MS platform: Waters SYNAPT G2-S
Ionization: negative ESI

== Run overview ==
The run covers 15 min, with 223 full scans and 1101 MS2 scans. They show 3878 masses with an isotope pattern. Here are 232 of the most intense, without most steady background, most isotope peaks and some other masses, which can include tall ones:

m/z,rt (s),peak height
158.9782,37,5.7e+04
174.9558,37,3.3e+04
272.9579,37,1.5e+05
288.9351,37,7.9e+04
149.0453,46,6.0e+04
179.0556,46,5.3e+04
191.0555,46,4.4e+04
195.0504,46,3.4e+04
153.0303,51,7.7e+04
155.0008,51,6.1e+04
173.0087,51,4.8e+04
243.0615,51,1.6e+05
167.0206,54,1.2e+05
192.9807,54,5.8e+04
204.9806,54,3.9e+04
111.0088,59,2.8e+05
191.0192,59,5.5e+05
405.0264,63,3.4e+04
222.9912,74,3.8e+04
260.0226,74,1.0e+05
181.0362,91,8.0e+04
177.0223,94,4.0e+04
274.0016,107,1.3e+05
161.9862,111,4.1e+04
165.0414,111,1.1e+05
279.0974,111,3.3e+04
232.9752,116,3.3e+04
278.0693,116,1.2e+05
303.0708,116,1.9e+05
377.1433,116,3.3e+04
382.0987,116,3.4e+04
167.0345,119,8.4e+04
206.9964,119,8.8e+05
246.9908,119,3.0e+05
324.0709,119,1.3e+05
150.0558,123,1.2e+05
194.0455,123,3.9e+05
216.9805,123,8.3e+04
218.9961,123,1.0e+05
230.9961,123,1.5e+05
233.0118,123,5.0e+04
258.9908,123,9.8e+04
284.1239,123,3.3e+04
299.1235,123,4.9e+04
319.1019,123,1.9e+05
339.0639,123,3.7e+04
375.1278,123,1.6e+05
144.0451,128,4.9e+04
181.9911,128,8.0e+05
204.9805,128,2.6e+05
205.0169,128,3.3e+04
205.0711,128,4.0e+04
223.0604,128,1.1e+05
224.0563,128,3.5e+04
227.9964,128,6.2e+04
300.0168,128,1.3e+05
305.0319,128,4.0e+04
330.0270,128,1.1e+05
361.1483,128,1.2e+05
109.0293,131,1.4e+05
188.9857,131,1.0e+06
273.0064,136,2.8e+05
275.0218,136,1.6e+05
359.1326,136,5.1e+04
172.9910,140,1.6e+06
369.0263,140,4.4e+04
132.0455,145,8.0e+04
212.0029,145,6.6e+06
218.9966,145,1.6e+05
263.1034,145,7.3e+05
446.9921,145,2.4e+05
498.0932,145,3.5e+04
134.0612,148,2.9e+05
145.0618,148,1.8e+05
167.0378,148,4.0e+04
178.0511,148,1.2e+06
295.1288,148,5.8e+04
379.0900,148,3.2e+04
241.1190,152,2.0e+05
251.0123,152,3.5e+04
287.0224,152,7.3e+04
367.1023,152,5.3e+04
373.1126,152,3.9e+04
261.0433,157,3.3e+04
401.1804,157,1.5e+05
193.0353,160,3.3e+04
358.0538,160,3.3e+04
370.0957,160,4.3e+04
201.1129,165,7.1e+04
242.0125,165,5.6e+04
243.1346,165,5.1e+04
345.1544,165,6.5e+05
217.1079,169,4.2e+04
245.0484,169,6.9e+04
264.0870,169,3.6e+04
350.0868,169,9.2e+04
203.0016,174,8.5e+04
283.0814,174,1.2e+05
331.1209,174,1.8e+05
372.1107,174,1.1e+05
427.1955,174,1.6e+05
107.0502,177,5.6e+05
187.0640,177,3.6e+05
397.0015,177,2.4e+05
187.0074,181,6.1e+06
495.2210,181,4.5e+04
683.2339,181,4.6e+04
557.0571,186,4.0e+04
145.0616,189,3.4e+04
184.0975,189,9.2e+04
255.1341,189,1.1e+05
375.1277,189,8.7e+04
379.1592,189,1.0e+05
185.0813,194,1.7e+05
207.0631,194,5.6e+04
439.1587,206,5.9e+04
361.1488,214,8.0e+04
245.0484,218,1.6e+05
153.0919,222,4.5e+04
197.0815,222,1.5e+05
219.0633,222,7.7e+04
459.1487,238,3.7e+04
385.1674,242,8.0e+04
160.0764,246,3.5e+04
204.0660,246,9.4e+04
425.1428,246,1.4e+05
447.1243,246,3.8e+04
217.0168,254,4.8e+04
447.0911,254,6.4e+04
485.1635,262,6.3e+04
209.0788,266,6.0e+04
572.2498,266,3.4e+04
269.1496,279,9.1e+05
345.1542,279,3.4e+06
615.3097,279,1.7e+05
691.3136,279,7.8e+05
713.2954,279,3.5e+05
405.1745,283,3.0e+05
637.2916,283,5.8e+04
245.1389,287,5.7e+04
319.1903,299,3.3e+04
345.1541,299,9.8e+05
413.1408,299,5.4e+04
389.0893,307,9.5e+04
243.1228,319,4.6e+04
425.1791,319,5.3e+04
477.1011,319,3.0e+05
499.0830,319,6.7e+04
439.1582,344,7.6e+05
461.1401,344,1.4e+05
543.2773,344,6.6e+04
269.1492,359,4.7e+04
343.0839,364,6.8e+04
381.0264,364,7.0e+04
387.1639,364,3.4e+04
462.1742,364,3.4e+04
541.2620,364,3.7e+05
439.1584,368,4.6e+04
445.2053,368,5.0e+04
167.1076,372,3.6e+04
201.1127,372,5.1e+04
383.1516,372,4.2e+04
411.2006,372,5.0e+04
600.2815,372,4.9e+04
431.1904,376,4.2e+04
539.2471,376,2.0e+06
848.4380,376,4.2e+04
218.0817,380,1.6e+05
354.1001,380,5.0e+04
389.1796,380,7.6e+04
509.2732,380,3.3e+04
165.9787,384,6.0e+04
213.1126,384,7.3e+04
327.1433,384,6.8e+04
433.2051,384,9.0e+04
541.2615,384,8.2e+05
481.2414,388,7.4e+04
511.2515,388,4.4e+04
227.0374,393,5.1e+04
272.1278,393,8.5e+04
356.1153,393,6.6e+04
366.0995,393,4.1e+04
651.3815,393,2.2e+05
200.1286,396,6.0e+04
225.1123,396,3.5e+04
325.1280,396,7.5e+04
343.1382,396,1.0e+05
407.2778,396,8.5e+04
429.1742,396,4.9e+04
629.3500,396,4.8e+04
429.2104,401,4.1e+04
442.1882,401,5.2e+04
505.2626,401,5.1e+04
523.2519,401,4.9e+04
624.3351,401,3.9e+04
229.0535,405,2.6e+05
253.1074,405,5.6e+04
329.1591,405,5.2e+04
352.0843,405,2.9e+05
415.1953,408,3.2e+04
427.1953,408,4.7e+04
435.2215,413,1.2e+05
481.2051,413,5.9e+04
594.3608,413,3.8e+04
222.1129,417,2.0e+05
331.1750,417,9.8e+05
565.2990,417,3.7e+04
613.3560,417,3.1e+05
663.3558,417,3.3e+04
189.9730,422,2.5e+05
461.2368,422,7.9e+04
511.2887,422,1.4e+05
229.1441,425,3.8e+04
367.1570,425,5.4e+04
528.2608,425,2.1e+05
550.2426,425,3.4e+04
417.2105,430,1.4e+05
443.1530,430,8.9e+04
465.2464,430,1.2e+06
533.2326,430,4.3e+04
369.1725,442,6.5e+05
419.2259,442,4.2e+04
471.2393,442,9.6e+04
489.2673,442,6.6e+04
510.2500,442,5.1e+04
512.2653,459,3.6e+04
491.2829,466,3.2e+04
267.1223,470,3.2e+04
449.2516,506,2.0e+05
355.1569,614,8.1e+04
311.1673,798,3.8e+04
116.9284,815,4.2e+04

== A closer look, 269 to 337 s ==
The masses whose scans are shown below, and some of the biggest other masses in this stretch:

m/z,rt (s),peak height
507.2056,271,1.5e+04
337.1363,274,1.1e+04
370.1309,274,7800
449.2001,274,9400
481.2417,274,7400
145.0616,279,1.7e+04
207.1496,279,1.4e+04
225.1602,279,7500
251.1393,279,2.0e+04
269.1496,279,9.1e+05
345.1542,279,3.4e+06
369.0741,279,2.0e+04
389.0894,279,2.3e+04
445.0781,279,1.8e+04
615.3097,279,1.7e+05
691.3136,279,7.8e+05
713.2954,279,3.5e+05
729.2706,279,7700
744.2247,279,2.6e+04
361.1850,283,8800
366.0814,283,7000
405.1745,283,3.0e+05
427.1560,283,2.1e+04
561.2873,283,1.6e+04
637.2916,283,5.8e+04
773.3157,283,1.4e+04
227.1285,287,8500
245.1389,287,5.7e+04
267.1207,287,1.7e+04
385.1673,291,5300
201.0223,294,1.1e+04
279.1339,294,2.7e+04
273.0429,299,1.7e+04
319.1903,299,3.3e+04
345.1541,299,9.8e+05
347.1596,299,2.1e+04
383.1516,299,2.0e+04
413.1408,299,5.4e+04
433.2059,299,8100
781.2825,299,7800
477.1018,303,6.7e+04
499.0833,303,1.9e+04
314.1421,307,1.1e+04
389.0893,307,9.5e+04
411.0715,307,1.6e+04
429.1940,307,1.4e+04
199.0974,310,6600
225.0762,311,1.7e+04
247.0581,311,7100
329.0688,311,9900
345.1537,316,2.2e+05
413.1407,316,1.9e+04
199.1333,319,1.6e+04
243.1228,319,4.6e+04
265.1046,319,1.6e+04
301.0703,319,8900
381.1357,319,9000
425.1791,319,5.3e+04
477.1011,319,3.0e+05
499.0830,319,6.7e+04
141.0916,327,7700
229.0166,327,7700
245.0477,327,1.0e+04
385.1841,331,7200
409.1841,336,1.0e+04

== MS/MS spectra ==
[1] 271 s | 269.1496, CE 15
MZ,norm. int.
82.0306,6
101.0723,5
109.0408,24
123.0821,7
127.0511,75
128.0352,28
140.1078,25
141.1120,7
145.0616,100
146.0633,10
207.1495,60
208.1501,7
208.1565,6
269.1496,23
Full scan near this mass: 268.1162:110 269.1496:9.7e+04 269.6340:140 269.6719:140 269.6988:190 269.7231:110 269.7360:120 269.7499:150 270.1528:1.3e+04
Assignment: Ion formula C13H21N2O4-; adduct and structure open. Class: Carboxylic acids and derivatives.
Peak assignments: 82.0306: C4H4NO-; 101.0723: C4H9N2O-; 109.0408: C5H5N2O-; 123.0821: C8H11O-; 127.0511: C5H7N2O2-; 128.0352: C5H6NO3-; 140.1078: C8H14NO-; 145.0616: C5H9N2O3-; 207.1495: C12H19N2O- (CH2O3 lost); 269.1496: C13H21N2O4- (precursor)

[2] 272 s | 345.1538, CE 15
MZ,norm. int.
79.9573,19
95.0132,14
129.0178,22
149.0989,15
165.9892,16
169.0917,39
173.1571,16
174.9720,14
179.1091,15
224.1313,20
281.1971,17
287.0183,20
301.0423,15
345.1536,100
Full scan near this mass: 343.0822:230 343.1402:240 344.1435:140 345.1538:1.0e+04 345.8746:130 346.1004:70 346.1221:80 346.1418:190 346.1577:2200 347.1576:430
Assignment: Ion formula C16H25O8-; adduct and structure open. A better scan would help confirm this. Some main peaks are unassigned, so the spectrum may be mixed.

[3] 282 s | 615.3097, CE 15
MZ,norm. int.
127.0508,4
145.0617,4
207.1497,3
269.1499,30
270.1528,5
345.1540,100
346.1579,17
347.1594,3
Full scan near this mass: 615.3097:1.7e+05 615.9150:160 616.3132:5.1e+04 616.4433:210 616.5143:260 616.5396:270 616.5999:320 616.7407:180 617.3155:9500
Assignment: Ion formula C29H47N2O12-; adduct and structure open. Class: Carboxylic acids and derivatives.
Peak assignments: 269.1499: C13H21N2O4-

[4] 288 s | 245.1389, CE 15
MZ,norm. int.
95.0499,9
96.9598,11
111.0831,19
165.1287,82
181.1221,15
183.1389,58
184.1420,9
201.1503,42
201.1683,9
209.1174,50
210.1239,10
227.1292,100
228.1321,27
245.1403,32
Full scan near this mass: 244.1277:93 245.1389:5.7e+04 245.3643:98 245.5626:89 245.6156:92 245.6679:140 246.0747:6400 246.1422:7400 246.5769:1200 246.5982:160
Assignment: Ion formula C12H21O5-; adduct and structure open.
Peak assignments: 95.0499: C6H7O-; 165.1287: C11H17O- (CH4O4 lost); 181.1221: C11H17O2- (CH2O2 + H2O lost); 183.1389: C11H19O2- (CH2O3 lost); 201.1503: C11H21O3- (CO2 lost); 209.1174: C12H17O3- (2 H2O lost); 227.1292: C12H19O4- (H2O lost); 245.1403: C12H21O5- (precursor)

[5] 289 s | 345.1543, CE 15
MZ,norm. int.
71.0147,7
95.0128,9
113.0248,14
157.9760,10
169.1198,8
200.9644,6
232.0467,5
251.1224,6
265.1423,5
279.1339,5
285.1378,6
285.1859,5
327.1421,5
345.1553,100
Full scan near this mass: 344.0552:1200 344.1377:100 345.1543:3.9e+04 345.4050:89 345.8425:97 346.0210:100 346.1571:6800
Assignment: Ion formula probably C16H25O8-.

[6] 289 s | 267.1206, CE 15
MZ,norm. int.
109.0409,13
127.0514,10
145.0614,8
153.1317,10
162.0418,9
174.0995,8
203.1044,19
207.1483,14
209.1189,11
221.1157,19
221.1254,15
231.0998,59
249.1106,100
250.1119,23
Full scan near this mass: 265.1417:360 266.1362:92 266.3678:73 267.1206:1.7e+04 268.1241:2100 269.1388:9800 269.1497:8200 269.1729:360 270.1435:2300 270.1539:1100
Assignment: Ion formula C12H20NaO5-; adduct and structure open. Another ion of the same compound would help confirm this.
Peak assignments: 203.1044: C11H16NaO2- (CH2O2 + H2O lost); 209.1189: C12H17O3-; 221.1157: C11H18NaO3- (CH2O2 lost); 249.1106: C12H18NaO4- (H2O lost)

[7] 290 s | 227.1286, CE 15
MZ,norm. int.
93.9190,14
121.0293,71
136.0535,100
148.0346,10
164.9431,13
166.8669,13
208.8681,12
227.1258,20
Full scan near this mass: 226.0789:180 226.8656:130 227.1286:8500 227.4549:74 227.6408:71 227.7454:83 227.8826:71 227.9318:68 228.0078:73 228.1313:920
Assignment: Appears at about the same time as scan 4, whose fragments include this mass, so it may be a piece broken off in the ion source. Without that clue: Ion formula C12H19O4-; adduct and structure open.
Peak assignments: 121.0293: C7H5O2-

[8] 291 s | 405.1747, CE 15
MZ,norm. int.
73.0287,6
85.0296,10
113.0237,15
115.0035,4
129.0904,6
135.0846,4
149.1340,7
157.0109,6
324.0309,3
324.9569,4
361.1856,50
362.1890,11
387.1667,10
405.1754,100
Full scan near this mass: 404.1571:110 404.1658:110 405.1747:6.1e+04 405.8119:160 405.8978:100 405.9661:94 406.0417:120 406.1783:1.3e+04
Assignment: This mass peaks at the same time as that of scan 2, and the two masses fit one molecule, C16H26O8, as [M-H]- there and [M+CH3COO]- here. The ion is then C18H29O10-.
Peak assignments: 73.0287: C3H5O2-; 85.0296: C4H5O2-; 113.0237: C5H5O3-; 115.0035: C4H3O4-; 149.1340: C11H17-; 361.1856: C17H29O8- (CO2 lost); 387.1667: C18H27O9- (H2O lost); 405.1754: C18H29O10- (precursor)

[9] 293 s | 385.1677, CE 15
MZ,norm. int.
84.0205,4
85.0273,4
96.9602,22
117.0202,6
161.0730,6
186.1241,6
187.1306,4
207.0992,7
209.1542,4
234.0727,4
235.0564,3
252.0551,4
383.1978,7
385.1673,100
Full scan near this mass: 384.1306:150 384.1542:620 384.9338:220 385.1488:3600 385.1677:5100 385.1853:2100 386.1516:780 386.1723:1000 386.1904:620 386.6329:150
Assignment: Ion formula probably C19H27O8-. The selected precursor is its M+2 isotope peak. The spectrum may be mixed.

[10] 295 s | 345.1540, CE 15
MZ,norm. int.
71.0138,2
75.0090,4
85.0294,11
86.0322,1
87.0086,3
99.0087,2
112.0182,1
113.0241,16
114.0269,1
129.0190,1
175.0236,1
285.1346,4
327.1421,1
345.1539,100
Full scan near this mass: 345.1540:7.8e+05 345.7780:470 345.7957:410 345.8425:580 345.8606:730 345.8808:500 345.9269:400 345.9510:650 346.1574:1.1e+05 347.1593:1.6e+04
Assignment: Ion formula C16H25O8-; adduct and structure open.
Peak assignments: 71.0138: C3H3O2-; 75.0090: C2H3O3-; 85.0294: C4H5O2-; 87.0086: C3H3O3-; 99.0087: C4H3O3-; 113.0241: C5H5O3-; 129.0190: C5H5O4-; 175.0236: C6H7O6-; 285.1346: C14H21O6- (C2H4O2 lost); 327.1421: C16H23O7- (H2O lost); 345.1539: C16H25O8- (precursor)

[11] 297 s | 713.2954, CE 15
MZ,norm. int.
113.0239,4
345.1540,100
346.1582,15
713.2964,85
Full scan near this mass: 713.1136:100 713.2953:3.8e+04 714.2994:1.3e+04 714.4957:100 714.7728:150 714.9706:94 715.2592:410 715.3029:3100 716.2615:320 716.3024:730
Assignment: This mass peaks at the same time as that of scan 2, and together they fit one molecule, C16H26O8, as [M-H]- there and [2M+Na-2H]- here. Without that clue: Formula candidates: C29H49N2O18- 0.40.

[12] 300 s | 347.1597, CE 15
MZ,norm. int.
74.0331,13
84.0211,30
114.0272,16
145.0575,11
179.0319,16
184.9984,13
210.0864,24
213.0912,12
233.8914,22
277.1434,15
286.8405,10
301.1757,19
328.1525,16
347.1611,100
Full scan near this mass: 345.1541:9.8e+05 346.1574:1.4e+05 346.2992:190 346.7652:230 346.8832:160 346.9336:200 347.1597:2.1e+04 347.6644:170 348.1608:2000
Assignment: Unknown.

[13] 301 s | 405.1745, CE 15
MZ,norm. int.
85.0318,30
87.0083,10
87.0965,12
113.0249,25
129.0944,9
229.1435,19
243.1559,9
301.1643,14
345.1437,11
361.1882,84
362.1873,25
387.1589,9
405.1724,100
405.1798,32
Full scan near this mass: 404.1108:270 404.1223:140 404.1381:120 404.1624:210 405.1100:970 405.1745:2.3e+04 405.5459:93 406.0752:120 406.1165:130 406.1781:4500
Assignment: This mass peaks at the same time as that of scan 2, and together they fit one molecule, C16H26O8, as [M-H]- there and [M+CH3COO]- here. The ion is then C18H29O10-.
Peak assignments: 87.0083: C3H3O3-; 113.0249: C5H5O3-; 229.1435: C12H21O4-; 301.1643: C15H25O6-; 361.1882: C17H29O8- (CO2 lost); 405.1724: C18H29O10- (precursor); 405.1798: C18H29O10- (precursor)

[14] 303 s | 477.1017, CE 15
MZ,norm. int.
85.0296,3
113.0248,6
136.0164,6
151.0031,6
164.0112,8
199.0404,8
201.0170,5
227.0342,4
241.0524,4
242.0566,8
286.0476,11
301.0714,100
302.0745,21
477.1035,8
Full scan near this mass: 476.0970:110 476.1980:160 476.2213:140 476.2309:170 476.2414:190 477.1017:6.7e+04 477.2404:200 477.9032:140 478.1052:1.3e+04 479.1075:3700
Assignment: C22H21O12-; most likely C22H22O12 as [M-H]-. No structure assigned. Class: Flavonoids.
Chance of each structure for C22H22O12 [M-H]-: Hesperetin 7-O-glucuronide, COc1ccc(C2CC(=O)c3c(O)cc(OC4OC(C(=O)O)C(O)C(O)C4O)cc3O2)cc1O (0.10); not listed (0.90)
Peak assignments: 113.0248: C5H5O3-; 199.0404: C12H7O3-; 241.0524: C14H9O4-; 301.0714: C16H13O6-; 477.1035: C22H21O12- (precursor)

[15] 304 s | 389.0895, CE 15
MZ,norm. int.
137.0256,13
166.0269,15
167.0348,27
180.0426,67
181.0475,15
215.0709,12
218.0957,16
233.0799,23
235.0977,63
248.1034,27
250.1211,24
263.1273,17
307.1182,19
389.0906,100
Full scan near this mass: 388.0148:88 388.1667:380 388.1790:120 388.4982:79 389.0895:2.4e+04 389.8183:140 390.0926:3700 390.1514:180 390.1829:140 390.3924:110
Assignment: C16H21O9S-; most likely C16H22O9S as [M-H]-. No structure assigned.
Chance of each structure for C16H22O9S [M-H]-: COc1c(O)c(C)c(CC=C(C)CCC(=O)O)c(OS(=O)(=O)O)c1OC (0.10); not listed (0.90)
Peak assignments: 137.0256: C7H5O3-; 167.0348: C8H7O4-; 215.0709: C13H11O3-; 233.0799: C13H13O4-; 235.0977: C13H15O4-; 263.1273: C15H19O4-; 307.1182: C16H19O6- (H2O3S lost); 389.0906: C16H21O9S- (precursor)

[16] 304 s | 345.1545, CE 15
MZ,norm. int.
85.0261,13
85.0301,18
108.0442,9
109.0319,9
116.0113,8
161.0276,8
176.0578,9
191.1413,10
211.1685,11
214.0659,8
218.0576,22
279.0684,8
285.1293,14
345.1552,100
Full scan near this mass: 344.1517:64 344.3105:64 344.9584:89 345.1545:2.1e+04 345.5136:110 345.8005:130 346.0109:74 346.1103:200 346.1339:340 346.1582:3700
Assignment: Ion formula probably C16H25O8-.

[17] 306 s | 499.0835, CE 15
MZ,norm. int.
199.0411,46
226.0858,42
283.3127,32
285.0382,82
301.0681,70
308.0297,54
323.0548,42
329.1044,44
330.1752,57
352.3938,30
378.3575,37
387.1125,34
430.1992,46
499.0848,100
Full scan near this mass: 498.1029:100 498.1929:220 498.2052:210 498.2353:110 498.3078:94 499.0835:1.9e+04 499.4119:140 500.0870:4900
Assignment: Comes out with scan 14, and the two masses fit one molecule, C22H22O12, as [M-H]- there and [M+Na-2H]- here. The ion is then C22H20NaO12-.

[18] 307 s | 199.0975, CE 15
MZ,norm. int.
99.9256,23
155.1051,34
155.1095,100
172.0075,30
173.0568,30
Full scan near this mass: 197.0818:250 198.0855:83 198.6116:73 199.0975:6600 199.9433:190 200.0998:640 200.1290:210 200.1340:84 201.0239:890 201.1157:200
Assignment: Ion formula probably C10H15O4-.

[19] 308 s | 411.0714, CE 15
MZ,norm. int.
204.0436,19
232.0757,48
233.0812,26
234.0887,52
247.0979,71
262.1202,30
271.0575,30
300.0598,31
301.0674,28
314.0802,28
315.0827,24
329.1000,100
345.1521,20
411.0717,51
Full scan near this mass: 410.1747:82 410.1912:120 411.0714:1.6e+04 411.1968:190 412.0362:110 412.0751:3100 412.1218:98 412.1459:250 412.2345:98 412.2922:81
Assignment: Appears at about the same time as scan 15, and the two masses fit one molecule, C16H22O9S, as [M-H]- there and [M+Na-2H]- here. That would make the ion C16H20NaO9S-.
Peak assignments: 247.0979: C14H15O4-; 271.0575: C13H12NaO5-; 301.0674: C14H14NaO6-; 315.0827: C15H16NaO6- (CH4O3S lost); 329.1000: C16H18NaO6- (H2O3S lost); 411.0717: C16H20NaO9S- (precursor)

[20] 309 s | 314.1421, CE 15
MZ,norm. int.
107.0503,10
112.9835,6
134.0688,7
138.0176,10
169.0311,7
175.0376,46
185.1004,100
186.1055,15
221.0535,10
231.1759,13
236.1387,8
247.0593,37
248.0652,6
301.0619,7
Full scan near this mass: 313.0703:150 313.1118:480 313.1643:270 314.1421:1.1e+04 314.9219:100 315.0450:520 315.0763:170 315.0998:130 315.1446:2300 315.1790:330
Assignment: Ion formula probably C15H24NO4S-. A better scan would help confirm this.

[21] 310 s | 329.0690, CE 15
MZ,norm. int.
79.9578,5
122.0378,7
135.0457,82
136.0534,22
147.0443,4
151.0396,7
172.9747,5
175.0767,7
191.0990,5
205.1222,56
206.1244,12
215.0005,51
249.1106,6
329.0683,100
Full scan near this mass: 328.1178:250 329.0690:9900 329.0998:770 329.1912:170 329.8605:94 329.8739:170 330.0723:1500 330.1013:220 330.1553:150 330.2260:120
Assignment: C14H17O7S-; most likely C14H18O7S as [M-H]-. No structure assigned.
Chance of each structure for C14H18O7S [M-H]-: delta-CEHC sulfate, Cc1cc(OS(=O)(=O)O)cc2c1OC(C)(CCC(=O)O)CC2 (0.47); not listed (0.53)
Peak assignments: 135.0457: C8H7O2-; 147.0443: C9H7O2-; 151.0396: C8H7O3-; 172.9747: C2H5O7S-; 175.0767: C11H11O2-; 205.1222: C13H17O2-; 215.0005: C8H7O5S-; 329.0683: C14H17O7S- (precursor)

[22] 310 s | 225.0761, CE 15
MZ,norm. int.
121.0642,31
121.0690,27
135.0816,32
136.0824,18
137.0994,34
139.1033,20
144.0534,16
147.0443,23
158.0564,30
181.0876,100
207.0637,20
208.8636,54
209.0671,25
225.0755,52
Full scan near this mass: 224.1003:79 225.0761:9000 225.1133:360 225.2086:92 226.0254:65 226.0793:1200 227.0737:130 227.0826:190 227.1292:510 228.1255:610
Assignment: Ion formula probably C11H13O5-. Some main peaks are unassigned, so the spectrum may be mixed.

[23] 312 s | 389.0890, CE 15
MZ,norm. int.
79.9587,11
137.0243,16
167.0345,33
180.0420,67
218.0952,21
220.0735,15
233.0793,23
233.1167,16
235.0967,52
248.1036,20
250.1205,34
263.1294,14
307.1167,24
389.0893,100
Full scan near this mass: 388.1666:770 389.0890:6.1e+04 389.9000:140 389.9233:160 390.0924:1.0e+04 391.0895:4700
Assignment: Appears at about the same time as scan 21, and together they fit one molecule, C14H18O7S, as [M-H]- there and [M+CH3COO]- here. So this ion is probably C16H21O9S-.
Peak assignments: 137.0243: C7H5O3-; 167.0345: C8H7O4-; 233.1167: C14H17O3-; 235.0967: C13H15O4-; 263.1294: C15H19O4-; 307.1167: C16H19O6- (H2O3S lost); 389.0893: C16H21O9S- (precursor)

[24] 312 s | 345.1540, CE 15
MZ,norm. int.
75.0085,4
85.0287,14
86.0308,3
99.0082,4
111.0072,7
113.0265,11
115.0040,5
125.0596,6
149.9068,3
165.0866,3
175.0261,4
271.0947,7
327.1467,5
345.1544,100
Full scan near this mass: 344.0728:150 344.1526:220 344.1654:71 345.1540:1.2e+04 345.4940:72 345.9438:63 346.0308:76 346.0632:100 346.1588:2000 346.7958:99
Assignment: Ion formula probably C16H25O8-.
Peak assignments: 75.0085: C2H3O3-; 85.0287: C4H5O2-; 99.0082: C4H3O3-; 111.0072: C5H3O3-; 115.0040: C4H3O4-; 125.0596: C7H9O2-; 327.1467: C16H23O7- (H2O lost); 345.1544: C16H25O8- (precursor)

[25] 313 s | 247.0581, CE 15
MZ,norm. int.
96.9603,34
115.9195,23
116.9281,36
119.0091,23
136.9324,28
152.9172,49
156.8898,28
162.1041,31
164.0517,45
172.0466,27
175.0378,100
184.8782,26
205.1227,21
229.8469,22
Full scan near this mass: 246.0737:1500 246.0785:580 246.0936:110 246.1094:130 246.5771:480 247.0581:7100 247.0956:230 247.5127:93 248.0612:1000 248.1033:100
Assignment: Ion formula probably C11H12NaO5-. Another ion of the same compound would help confirm this. Some main peaks are unassigned, so the spectrum may be mixed.

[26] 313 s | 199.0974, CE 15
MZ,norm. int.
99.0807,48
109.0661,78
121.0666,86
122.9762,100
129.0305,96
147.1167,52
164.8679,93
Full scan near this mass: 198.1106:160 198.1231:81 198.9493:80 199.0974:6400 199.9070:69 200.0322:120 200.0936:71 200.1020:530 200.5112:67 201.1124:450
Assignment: Ion formula probably C10H15O4-. Some main peaks are unassigned, so the spectrum may be mixed.

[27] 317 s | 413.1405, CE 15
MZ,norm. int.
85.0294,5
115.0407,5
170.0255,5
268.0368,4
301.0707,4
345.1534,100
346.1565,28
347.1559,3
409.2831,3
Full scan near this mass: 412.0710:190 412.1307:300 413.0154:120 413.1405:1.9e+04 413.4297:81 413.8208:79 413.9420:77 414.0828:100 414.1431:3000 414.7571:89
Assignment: Ion formula probably C17H26NaO10-. Another ion of the same compound would help confirm this.
Peak assignments: 85.0294: C4H5O2-; 115.0407: C5H7O3-

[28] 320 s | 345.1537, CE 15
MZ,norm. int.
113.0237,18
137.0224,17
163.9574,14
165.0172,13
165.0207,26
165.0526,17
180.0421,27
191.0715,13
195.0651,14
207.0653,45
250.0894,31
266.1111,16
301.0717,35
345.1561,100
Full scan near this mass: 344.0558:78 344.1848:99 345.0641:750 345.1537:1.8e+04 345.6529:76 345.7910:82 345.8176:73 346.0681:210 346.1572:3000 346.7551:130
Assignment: Ion formula probably C16H25O8-. A better scan would help confirm this. Some main peaks are unassigned, so the spectrum may be mixed.

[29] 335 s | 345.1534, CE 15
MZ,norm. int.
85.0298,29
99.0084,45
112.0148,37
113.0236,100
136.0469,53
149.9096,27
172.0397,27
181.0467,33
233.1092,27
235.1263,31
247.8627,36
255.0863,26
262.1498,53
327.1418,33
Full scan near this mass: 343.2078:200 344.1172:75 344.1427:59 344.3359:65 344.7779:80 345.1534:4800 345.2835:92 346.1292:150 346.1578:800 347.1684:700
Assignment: Neutral losses: H2O to 327.1418.

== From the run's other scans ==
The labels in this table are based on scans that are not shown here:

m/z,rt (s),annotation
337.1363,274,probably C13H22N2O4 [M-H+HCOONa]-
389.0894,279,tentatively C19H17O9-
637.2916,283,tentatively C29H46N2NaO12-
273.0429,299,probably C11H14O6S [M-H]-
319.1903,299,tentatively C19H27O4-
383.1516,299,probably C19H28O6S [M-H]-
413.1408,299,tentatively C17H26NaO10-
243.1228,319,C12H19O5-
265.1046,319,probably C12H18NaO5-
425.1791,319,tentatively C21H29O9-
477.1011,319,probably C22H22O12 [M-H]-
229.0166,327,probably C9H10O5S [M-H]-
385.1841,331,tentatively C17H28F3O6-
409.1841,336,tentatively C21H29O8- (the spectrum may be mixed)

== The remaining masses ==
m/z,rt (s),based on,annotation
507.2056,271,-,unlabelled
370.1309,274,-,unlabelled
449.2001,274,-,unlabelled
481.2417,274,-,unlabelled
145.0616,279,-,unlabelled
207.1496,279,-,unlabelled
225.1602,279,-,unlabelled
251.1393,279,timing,probably [M-H-H2O]- of the molecule that gives 337.1363 (C13H22N2O4)
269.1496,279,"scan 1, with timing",probably [M-H]- of the molecule that gives 337.1363 (C13H22N2O4)
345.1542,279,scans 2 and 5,"probably C16H25O8- (the spectrum may be mixed), which with 405.1745, 427.1560, 691.3136 and 713.2954 fits [M-H]- of C16H26O8"
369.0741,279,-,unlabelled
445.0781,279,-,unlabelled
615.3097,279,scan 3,C29H47N2O12-
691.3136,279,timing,probably [2M-H]- of the molecule that gives 345.1542 (C16H26O8)
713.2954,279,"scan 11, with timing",probably [2M+Na-2H]- of the molecule that gives 345.1542 (C16H26O8)
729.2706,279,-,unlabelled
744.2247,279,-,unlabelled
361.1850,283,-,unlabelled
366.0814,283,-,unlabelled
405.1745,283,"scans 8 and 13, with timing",probably [M+CH3COO]- of the molecule that gives 345.1542 (C16H26O8)
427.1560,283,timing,probably [M-H+CH3COONa]- of the molecule that gives 345.1542 (C16H26O8)
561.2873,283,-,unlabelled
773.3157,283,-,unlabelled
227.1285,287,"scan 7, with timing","C12H19O4-, probably an in-source fragment of the molecule that gives 245.1389 (C12H21O5-)"
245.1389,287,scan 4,C12H21O5-
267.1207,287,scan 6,probably C12H20NaO5-
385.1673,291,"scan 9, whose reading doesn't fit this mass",unlabelled
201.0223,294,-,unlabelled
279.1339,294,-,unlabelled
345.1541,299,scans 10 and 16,C16H25O8-
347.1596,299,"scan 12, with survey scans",probably an isotope peak of 345.1541
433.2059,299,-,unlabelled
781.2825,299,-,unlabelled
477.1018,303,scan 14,probably C22H22O12 [M-H]-
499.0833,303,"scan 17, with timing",probably [M+Na-2H]- of the molecule that gives 477.1018 (C22H22O12)
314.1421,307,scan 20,tentatively C15H24NO4S-
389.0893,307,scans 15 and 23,probably C16H22O9S [M-H]-
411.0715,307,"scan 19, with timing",probably [M+Na-2H]- of the molecule that gives 389.0893 (C16H22O9S)
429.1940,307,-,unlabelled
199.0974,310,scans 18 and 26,tentatively C10H15O4-
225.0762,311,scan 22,tentatively C11H13O5- (the spectrum may be mixed)
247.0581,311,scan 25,tentatively C11H12NaO5- (the spectrum may be mixed)
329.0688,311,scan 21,probably C14H18O7S [M-H]-
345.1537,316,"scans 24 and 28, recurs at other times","tentatively C16H25O8- (perhaps background, or a peak's tail)"
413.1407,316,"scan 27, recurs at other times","tentatively C17H26NaO10- (perhaps background, or a peak's tail)"
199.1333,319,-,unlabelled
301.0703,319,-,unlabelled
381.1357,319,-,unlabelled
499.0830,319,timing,probably [M+Na-2H]- of the molecule that gives 477.1011 (C22H22O12)
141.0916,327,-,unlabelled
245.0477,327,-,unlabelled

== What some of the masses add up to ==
- At 274 s, 3 masses probably come from one molecule, C13H22N2O4: 337.1363 [M-H+HCOONa]-, 269.1496 [M-H]- and 251.1393 [M-H-H2O]-.
- At 279 s, 5 masses probably come from one molecule, C16H26O8: 345.1542 [M-H]-, 405.1745 [M+CH3COO]-, 427.1560 [M-H+CH3COONa]-, 691.3136 [2M-H]- and 713.2954 [2M+Na-2H]-.
- At 303 s, 2 masses probably come from one molecule, C22H22O12: 477.1018 [M-H]- and 499.0833 [M+Na-2H]-.
- At 307 s, 2 masses probably come from one molecule, C16H22O9S: 389.0893 [M-H]- and 411.0715 [M+Na-2H]-.
- At 319 s, 2 masses probably come from one molecule, C22H22O12: 477.1011 [M-H]- and 499.0830 [M+Na-2H]-.